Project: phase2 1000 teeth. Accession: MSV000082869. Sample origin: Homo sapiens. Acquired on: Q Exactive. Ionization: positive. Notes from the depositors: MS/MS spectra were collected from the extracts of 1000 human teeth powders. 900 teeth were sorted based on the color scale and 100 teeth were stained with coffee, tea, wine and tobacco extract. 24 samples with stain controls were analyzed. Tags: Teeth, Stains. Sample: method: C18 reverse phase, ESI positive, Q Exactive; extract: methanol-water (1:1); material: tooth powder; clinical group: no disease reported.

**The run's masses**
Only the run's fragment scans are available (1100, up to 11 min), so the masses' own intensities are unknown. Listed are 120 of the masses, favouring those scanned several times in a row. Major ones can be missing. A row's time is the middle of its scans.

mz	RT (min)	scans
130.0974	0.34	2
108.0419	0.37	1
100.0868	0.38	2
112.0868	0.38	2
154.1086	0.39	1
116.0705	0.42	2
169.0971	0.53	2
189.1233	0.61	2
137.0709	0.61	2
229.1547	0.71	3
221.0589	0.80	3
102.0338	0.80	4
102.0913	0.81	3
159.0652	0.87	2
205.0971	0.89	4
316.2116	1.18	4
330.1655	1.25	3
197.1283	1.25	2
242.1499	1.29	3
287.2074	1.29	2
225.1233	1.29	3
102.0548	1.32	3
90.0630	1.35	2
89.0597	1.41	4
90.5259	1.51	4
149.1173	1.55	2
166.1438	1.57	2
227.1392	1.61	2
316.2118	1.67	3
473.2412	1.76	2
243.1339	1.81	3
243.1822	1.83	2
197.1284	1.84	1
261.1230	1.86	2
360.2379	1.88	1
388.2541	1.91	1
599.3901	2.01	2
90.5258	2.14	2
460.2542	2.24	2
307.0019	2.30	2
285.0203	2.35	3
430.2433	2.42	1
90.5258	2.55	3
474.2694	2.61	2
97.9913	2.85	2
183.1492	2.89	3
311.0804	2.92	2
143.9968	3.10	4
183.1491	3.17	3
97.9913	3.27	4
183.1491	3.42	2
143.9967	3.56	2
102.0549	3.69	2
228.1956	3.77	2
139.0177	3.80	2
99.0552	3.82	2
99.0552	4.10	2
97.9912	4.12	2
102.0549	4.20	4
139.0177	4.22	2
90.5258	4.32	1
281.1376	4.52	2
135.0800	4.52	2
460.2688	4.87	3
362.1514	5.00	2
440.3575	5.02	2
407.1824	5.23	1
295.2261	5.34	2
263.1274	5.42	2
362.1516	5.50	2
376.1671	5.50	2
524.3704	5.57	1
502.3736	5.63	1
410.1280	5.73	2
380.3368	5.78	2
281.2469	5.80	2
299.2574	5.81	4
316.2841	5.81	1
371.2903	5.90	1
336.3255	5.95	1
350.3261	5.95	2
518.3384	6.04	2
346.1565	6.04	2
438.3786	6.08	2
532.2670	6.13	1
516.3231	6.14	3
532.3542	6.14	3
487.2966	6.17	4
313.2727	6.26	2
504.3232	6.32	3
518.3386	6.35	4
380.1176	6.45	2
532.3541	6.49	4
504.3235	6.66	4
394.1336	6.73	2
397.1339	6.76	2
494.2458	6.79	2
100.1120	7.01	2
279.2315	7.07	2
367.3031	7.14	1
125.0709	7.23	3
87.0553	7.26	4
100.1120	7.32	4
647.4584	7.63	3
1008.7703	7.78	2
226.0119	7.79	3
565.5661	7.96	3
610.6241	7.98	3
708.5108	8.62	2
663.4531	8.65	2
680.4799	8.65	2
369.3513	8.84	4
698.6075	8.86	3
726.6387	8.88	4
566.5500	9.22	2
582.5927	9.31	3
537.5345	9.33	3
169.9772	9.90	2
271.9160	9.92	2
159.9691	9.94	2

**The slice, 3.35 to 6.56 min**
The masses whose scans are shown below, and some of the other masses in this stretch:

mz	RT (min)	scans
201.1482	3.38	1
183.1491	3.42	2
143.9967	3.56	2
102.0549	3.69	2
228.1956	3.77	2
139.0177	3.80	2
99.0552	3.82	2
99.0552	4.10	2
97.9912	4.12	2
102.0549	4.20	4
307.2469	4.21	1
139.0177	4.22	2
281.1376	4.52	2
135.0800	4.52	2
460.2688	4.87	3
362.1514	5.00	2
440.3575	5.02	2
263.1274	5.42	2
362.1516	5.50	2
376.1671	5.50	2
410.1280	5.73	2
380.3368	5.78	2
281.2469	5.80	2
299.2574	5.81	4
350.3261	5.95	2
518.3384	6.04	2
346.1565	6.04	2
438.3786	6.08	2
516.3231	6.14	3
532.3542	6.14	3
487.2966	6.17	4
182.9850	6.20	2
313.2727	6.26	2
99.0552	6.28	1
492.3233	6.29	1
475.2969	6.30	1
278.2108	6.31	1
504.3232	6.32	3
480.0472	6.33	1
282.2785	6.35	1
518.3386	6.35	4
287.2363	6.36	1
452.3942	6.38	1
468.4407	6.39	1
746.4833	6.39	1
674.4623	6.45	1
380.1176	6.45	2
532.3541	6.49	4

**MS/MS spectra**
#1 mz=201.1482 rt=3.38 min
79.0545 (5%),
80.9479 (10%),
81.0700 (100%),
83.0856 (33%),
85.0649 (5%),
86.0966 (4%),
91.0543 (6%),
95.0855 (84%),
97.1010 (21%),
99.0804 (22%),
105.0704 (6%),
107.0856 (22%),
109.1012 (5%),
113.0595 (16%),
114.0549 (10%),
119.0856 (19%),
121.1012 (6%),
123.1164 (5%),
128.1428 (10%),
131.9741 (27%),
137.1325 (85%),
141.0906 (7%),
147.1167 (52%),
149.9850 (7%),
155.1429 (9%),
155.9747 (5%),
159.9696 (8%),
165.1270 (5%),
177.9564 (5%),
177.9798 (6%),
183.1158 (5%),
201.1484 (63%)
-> Likely formula C11H20O3 ([M+H]+, ion C11H21O3+).
Assigned peaks: 201.1484 C11H21O3+ precursor; 165.1270 C11H17O+ (2 H2O lost); 155.1429 C10H19O+ (CH2O2 lost); 147.1167 C11H15+ (3 H2O lost); 141.0906 C8H13O2+ (C3H8O lost); 137.1325 C10H17+ (CH2O2 + H2O lost); 123.1164 C9H15+ (C2H6O3 lost); 121.1012 C9H13+; 119.0856 C9H11+; 113.0595 C6H9O2+ (C5H12O lost); 109.1012 C8H13+ (C3H8O3 lost); 107.0856 C8H11+; 105.0704 C8H9+; 99.0804 C6H11O+; 97.1010 C7H13+; 95.0855 C7H11+; 91.0543 C7H7+; 85.0649 C5H9O+; 83.0856 C6H11+; 81.0700 C6H9+; 79.0545 C6H7+
Structure candidates for C11H20O3 [M+H]+, most likely first: 9-acetyl pelargonic acid, CC(=O)CCCCCCCCC(=O)O, p=23%; something else, p=77%

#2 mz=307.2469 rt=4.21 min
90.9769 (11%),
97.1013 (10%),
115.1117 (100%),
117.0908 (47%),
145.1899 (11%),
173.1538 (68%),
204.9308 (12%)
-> Likely formula C16H34O5 ([M+H]+, ion C16H35O5+). Likely class: Organooxygen compounds.
Assigned peaks: 173.1538 C10H21O2+; 117.0908 C6H13O2+; 115.1117 C7H15O+; 97.1013 C7H13+

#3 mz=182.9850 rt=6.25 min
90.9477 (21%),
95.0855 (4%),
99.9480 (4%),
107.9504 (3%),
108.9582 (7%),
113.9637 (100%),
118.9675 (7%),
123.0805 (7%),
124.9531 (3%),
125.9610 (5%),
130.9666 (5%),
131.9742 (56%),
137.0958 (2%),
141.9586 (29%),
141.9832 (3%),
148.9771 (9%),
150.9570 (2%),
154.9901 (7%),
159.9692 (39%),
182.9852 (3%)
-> Likely inorganic or metal-containing ion.

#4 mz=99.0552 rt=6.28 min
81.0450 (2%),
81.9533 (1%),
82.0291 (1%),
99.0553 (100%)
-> Likely formula C4H6N2O ([M+H]+, ion C4H7N2O+).
Assigned peaks: 99.0553 C4H7N2O+ precursor; 82.0291 C4H4NO+ (NH3 lost); 81.0450 C4H5N2+ (H2O lost)
Structure candidates for C4H6N2O [M+H]+, most likely first: 1H-imidazol-5-ylmethanol, OCc1cnc[nH]1, p=26%; something else, p=74%

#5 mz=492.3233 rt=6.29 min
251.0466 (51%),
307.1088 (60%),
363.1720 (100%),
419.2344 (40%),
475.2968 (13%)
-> [M+NH4]+ of C28H43O4P; best candidate, uncertain: bis(2,4-ditert-butylphenyl) hydrogen phosphate, CC(C)(C)c1ccc(OP(=O)(O)Oc2ccc(C(C)(C)C)cc2C(C)(C)C)c(C(C)(C)C)c1. Likely class: Organic phosphoric acids and derivatives.
Assigned peaks: 475.2968 C28H44O4P+ (NH3 lost); 419.2344 C24H36O4P+ (C4H11N lost); 363.1720 C20H28O4P+; 307.1088 C16H20O4P+; 251.0466 C12H12O4P+
Structure candidates for C28H43O4P [M+NH4]+, most likely first: bis(2,4-ditert-butylphenyl) hydrogen phosphate, CC(C)(C)c1ccc(OP(=O)(O)Oc2ccc(C(C)(C)C)cc2C(C)(C)C)c(C(C)(C)C)c1, p=64%; bis(2,6-ditert-butylphenyl) hydrogen phosphate, CC(C)(C)c1cccc(C(C)(C)C)c1OP(=O)(O)Oc1c(C(C)(C)C)cccc1C(C)(C)C, p=4%; bis(3,5-ditert-butylphenyl) hydrogen phosphate, CC(C)(C)c1cc(OP(=O)(O)Oc2cc(C(C)(C)C)cc(C(C)(C)C)c2)cc(C(C)(C)C)c1, p=3%; something else, p=29%

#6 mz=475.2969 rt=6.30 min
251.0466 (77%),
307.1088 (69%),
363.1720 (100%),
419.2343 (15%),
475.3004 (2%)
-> Appears at about the same time as scan 5, and together they fit one molecule, C28H43O4P, as [M+NH4]+ there and [M+H]+ here. [M+H]+ of C28H43O4P; best candidate, uncertain: bis(2,4-ditert-butylphenyl) hydrogen phosphate, CC(C)(C)c1ccc(OP(=O)(O)Oc2ccc(C(C)(C)C)cc2C(C)(C)C)c(C(C)(C)C)c1. Likely class: Organic phosphoric acids and derivatives.
Assigned peaks: 475.3004 C28H44O4P+ precursor; 419.2343 C24H36O4P+ (C4H8 lost); 363.1720 C20H28O4P+; 307.1088 C16H20O4P+; 251.0466 C12H12O4P+
Structure candidates for C28H43O4P [M+H]+, most likely first: bis(2,4-ditert-butylphenyl) hydrogen phosphate, CC(C)(C)c1ccc(OP(=O)(O)Oc2ccc(C(C)(C)C)cc2C(C)(C)C)c(C(C)(C)C)c1, p=51%; something else, p=49%

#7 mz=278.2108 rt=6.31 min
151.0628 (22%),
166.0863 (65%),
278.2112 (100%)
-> Likely 2-Ethylhexyl 4-(dimethylamino)benzoate, CCCCC(CC)COC(=O)c1ccc(N(C)C)cc1 (C17H27NO2, [M+H]+). Likely class: Benzene and substituted derivatives.
Assigned peaks: 278.2112 C17H28NO2+ precursor; 166.0863 C9H12NO2+ (*OC(=O)c1ccc(N(C)C)cc1); 151.0628 C8H9NO2+•
Structure candidates for C17H27NO2 [M+H]+, most likely first: 2-Ethylhexyl 4-(dimethylamino)benzoate, CCCCC(CC)COC(=O)c1ccc(N(C)C)cc1, p=71%; octyl 4-(dimethylamino)benzoate, CCCCCCCCOC(=O)c1ccc(N(C)C)cc1, p=15%; Terbucarb, CNC(=O)Oc1c(C(C)(C)C)cc(C)cc1C(C)(C)C, p=4%; something else, p=10%

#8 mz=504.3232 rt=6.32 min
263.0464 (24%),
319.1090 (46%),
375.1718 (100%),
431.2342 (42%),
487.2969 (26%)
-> [M+NH4]+ of C29H43O4P; best candidate, uncertain: CC(C)(C)c1cc2c(c(C(C)(C)C)c1)OP(=O)(O)Oc1c(cc(C(C)(C)C)cc1C(C)(C)C)C2.
Assigned peaks: 487.2969 C29H44O4P+ (NH3 lost); 431.2342 C25H36O4P+ (C4H11N lost); 375.1718 C21H28O4P+; 319.1090 C17H20O4P+; 263.0464 C13H12O4P+
Structure candidates for C29H43O4P [M+NH4]+, most likely first: CC(C)(C)c1cc2c(c(C(C)(C)C)c1)OP(=O)(O)Oc1c(cc(C(C)(C)C)cc1C(C)(C)C)C2, p=63%; something else, p=37%

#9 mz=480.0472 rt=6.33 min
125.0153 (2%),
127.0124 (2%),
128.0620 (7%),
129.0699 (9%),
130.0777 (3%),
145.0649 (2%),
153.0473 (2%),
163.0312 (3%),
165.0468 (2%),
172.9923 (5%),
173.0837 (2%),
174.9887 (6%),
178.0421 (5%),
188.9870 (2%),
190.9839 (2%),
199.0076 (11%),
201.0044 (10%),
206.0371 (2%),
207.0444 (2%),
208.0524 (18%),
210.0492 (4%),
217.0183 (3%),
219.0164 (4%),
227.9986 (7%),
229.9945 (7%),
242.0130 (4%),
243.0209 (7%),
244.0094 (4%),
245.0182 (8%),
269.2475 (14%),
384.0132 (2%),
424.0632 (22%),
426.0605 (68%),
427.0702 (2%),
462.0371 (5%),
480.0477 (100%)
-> Likely metal adduct ion.

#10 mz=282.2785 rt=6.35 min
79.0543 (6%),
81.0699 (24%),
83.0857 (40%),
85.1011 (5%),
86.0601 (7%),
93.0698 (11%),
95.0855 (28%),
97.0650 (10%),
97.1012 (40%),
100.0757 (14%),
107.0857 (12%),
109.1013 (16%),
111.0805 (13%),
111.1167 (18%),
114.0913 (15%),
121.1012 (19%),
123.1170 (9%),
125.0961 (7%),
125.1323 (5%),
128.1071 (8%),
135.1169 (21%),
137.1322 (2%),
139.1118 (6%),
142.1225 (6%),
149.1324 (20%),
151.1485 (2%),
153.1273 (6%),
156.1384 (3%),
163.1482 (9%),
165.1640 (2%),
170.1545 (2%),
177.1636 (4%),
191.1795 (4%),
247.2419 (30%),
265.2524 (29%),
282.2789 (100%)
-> A weak lead: FA 18:1 amide, C18H35NO, [M+H]+.
Assigned peaks: 282.2789 C18H36NO+ precursor; 265.2524 C18H33O+ (NH3 lost); 247.2419 C18H31+ (H2O + NH3 lost); 170.1545 C10H20NO+; 165.1640 C12H21+; 156.1384 C9H18NO+; 153.1273 C10H17O+; 151.1485 C11H19+; 149.1324 C11H17+; 142.1225 C8H16NO+; 139.1118 C9H15O+; 137.1322 C10H17+; 135.1169 C10H15+; 128.1071 C7H14NO+; 125.1323 C9H17+; 125.0961 C8H13O+; 123.1170 C9H15+; 121.1012 C9H13+; 114.0913 C6H12NO+; 111.1167 C8H15+; 111.0805 C7H11O+; 109.1013 C8H13+; 107.0857 C8H11+; 100.0757 C5H10NO+; 97.1012 C7H13+; 97.0650 C6H9O+; 95.0855 C7H11+; 93.0698 C7H9+; 86.0601 C4H8NO+; 85.1011 C6H13+; 83.0857 C6H11+; 81.0699 C6H9+; 79.0543 C6H7+

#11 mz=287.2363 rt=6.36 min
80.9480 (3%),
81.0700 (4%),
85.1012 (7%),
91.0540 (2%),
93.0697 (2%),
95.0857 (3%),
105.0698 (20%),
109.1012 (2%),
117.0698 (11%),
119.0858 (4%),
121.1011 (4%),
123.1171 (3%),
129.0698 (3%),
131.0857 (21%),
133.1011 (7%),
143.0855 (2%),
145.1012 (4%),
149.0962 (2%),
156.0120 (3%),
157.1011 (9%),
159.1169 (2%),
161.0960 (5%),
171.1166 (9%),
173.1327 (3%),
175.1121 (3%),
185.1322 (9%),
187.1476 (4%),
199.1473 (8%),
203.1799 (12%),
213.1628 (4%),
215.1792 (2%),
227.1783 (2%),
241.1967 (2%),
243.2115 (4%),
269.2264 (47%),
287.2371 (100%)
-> Ion formula C20H31O+; adduct and structure open.
Assigned peaks: 287.2371 C20H31O+ precursor; 269.2264 C20H29+ (H2O lost); 243.2115 C18H27+ (C2H4O lost); 215.1792 C16H23+ (C4H8O lost); 203.1799 C15H23+ (C5H8O lost); 199.1473 C15H19+ (C5H12O lost); 187.1476 C14H19+; 185.1322 C14H17+; 175.1121 C12H15O+; 173.1327 C13H17+; 171.1166 C13H15+; 161.0960 C11H13O+; 159.1169 C12H15+; 157.1011 C12H13+; 149.0962 C10H13O+; 145.1012 C11H13+; 143.0855 C11H11+; 133.1011 C10H13+; 131.0857 C10H11+; 129.0698 C10H9+; 123.1171 C9H15+; 121.1011 C9H13+; 119.0858 C9H11+; 117.0698 C9H9+; 109.1012 C8H13+; 105.0698 C8H9+; 95.0857 C7H11+; 93.0697 C7H9+; 91.0540 C7H7+; 85.1012 C6H13+; 81.0700 C6H9+

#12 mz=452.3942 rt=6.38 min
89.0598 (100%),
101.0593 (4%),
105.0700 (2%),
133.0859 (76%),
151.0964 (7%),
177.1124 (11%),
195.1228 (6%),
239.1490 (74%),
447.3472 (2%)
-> Likely CCCCCCCCCCCCCCOCCOCCOCCOCCOCCO or a close isomer (C24H50O6, [M+NH4]+). Likely class: Organooxygen compounds.
Assigned peaks: 239.1490 C10H23O6+; 195.1228 C8H19O5+; 151.0964 C6H15O4+

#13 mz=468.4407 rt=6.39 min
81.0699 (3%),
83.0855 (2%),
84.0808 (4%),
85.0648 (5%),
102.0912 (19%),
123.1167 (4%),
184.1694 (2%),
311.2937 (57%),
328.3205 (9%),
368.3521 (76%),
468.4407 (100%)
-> Likely CCCCCCCCCCCCCCCCCC(=O)OCCN1C(C)(C)CC(O)CC1(C)C or a close isomer (C29H57NO3, [M+H]+). Likely class: Fatty Acyls.
Assigned peaks: 468.4407 C29H58NO3+ precursor; 368.3521 C23H46NO2+; 328.3205 C20H42NO2+; 311.2937 C20H39O2+; 123.1167 C9H15+; 102.0912 C5H12NO+; 85.0648 C5H9O+; 84.0808 C5H10N+; 81.0699 C6H9+

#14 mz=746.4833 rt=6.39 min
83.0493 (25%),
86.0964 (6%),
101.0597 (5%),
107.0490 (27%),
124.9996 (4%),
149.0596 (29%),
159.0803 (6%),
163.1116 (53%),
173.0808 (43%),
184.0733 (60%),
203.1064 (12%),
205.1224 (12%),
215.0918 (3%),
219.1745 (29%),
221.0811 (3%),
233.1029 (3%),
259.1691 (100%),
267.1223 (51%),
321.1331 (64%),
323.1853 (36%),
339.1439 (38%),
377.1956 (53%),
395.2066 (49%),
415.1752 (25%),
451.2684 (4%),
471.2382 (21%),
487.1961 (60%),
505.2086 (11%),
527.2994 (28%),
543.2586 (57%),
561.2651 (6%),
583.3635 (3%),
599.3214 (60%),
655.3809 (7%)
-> Fragments with one fitting formula: 163.1116 C11H15O+, 107.0490 C7H7O+, 86.0964 C5H12N+, 83.0493 C5H7O+. No confident formula. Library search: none.

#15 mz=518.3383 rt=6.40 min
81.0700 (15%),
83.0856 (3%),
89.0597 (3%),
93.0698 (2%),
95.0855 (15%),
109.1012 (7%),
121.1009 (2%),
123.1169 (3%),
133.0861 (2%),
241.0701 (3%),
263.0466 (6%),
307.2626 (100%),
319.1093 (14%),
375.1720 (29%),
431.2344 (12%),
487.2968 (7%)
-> Fragments with one fitting formula: 109.1012 C8H13+, 95.0855 C7H11+, 81.0700 C6H9+. Tentative formulas, best first: C30H49NO4P+, score 0.27. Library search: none.

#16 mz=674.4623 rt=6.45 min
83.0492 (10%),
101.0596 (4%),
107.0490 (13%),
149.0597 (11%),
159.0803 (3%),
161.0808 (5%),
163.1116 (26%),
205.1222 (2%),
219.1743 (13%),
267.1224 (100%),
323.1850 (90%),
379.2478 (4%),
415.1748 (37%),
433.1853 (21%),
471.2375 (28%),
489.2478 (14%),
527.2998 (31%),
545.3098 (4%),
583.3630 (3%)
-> Likely CC(C)(C)c1cc(CCC(=O)OCC(CO)(CO)COC(=O)CCc2cc(C(C)(C)C)c(O)c(C(C)(C)C)c2)cc(C(C)(C)C)c1O (C39H60O8, [M+NH4]+). Likely class: Benzene and substituted derivatives.
Assigned peaks: 545.3098 C31H45O8+; 489.2478 C27H37O8+; 433.1853 C23H29O8+; 379.2478 C22H35O5+; 323.1850 C18H27O5+; 267.1224 C14H19O5+; 219.1743 C15H23O+ (*Cc1cc(C(C)(C)C)c(O)c(C(C)(C)C)c1); 163.1116 C11H15O+; 161.0808 C7H13O4+; 149.0597 C9H9O2+; 107.0490 C7H7O+ hydroxybenzyl; 101.0596 C5H9O2+; 83.0492 C5H7O+
Structure candidates for C39H60O8 [M+NH4]+, most likely first: CC(C)(C)c1cc(CCC(=O)OCC(CO)(CO)COC(=O)CCc2cc(C(C)(C)C)c(O)c(C(C)(C)C)c2)cc(C(C)(C)C)c1O, p=77%; something else, p=23%

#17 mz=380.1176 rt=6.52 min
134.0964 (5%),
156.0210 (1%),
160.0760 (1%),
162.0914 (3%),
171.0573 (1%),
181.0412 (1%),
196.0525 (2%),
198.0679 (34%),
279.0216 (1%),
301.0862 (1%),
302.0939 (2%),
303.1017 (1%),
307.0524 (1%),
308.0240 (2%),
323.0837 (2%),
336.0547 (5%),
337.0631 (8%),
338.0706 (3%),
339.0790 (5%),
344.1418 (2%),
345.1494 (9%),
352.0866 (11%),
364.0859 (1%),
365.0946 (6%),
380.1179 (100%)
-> Precursor loses C2H4 to 352.0866. Tentative formulas, best first: C20H24Cl2NO2+, score 0.74. If right, neutral C20H23Cl2NO2, [M+H]+. If C20H24Cl2NO2+: peaks explained: 364.0859 C19H20Cl2NO2+, 352.0866 C18H20Cl2NO2+, 344.1418 C20H23ClNO2+, 338.0706 C17H18Cl2NO2+, 336.0547 C17H16Cl2NO2+, 308.0240 C15H12Cl2NO2+, 302.0939 C17H17ClNO2+, 198.0679 C10H13ClNO+, 196.0525 C10H11ClNO+, 162.0914 C10H12NO+, 134.0964 C9H12N+. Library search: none.

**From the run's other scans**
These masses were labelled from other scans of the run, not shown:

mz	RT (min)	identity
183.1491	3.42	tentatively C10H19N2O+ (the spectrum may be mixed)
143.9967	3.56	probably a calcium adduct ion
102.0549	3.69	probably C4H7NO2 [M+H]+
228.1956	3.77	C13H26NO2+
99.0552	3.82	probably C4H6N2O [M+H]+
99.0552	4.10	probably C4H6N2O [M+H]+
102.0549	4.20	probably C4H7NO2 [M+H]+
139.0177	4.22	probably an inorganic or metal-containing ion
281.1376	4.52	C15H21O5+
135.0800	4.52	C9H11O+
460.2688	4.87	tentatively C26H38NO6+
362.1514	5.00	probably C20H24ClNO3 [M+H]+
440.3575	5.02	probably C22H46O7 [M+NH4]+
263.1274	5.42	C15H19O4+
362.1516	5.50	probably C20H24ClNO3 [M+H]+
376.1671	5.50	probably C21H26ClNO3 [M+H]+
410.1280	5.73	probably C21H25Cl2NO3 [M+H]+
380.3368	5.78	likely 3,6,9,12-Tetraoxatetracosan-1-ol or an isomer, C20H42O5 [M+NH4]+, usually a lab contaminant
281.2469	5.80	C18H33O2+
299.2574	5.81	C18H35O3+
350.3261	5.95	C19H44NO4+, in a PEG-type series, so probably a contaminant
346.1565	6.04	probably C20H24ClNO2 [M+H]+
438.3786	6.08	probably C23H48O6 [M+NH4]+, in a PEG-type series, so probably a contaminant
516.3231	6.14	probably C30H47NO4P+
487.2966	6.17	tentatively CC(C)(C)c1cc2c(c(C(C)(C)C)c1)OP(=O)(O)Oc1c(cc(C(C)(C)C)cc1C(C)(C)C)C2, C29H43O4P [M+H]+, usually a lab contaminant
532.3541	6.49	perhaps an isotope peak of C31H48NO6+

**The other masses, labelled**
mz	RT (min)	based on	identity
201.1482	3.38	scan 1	probably C11H20O3 [M+H]+
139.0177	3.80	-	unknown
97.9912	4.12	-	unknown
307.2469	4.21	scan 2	probably C16H34O5 [M+H]+
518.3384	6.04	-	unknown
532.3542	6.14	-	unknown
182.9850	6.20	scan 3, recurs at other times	probably an inorganic or metal-containing ion (perhaps background, or a peak's tail)
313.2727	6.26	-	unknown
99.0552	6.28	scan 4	probably C4H6N2O [M+H]+
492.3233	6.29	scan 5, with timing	probably [M+NH4]+ of the molecule that gives 475.2969 (C28H43O4P), usually a lab contaminant
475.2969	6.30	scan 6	tentatively bis(2,4-ditert-butylphenyl) hydrogen phosphate, C28H43O4P [M+H]+, usually a lab contaminant
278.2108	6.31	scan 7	likely 2-Ethylhexyl 4-(dimethylamino)benzoate, C17H27NO2 [M+H]+
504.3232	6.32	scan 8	tentatively CC(C)(C)c1cc2c(c(C(C)(C)C)c1)OP(=O)(O)Oc1c(cc(C(C)(C)C)cc1C(C)(C)C)C2, C29H43O4P [M+NH4]+, usually a lab contaminant
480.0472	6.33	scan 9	probably a metal adduct ion
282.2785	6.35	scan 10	tentatively FA 18:1 amide, C18H35NO [M+H]+, usually a lab contaminant
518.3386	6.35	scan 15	unknown
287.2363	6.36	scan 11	C20H31O+
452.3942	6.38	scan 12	likely CCCCCCCCCCCCCCOCCOCCOCCOCCOCCO or an isomer, C24H50O6 [M+NH4]+, usually a lab contaminant
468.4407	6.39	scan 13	likely CCCCCCCCCCCCCCCCCC(=O)OCCN1C(C)(C)CC(O)CC1(C)C or an isomer, C29H57NO3 [M+H]+, usually a lab contaminant
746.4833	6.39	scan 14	unknown
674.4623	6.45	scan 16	likely CC(C)(C)c1cc(CCC(=O)OCC(CO)(CO)COC(=O)CCc2cc(C(C)(C)C)c(O)c(C(C)(C)C)c2)cc(C(C)(C)C)c1O, C39H60O8 [M+NH4]+, usually a lab contaminant
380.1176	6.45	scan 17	unknown

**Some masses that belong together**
- At 6.30 min, 2 masses probably come from one molecule, tentatively bis(2,4-ditert-butylphenyl) hydrogen phosphate (C28H43O4P), usually a lab contaminant: 475.2969 [M+H]+ and 492.3233 [M+NH4]+.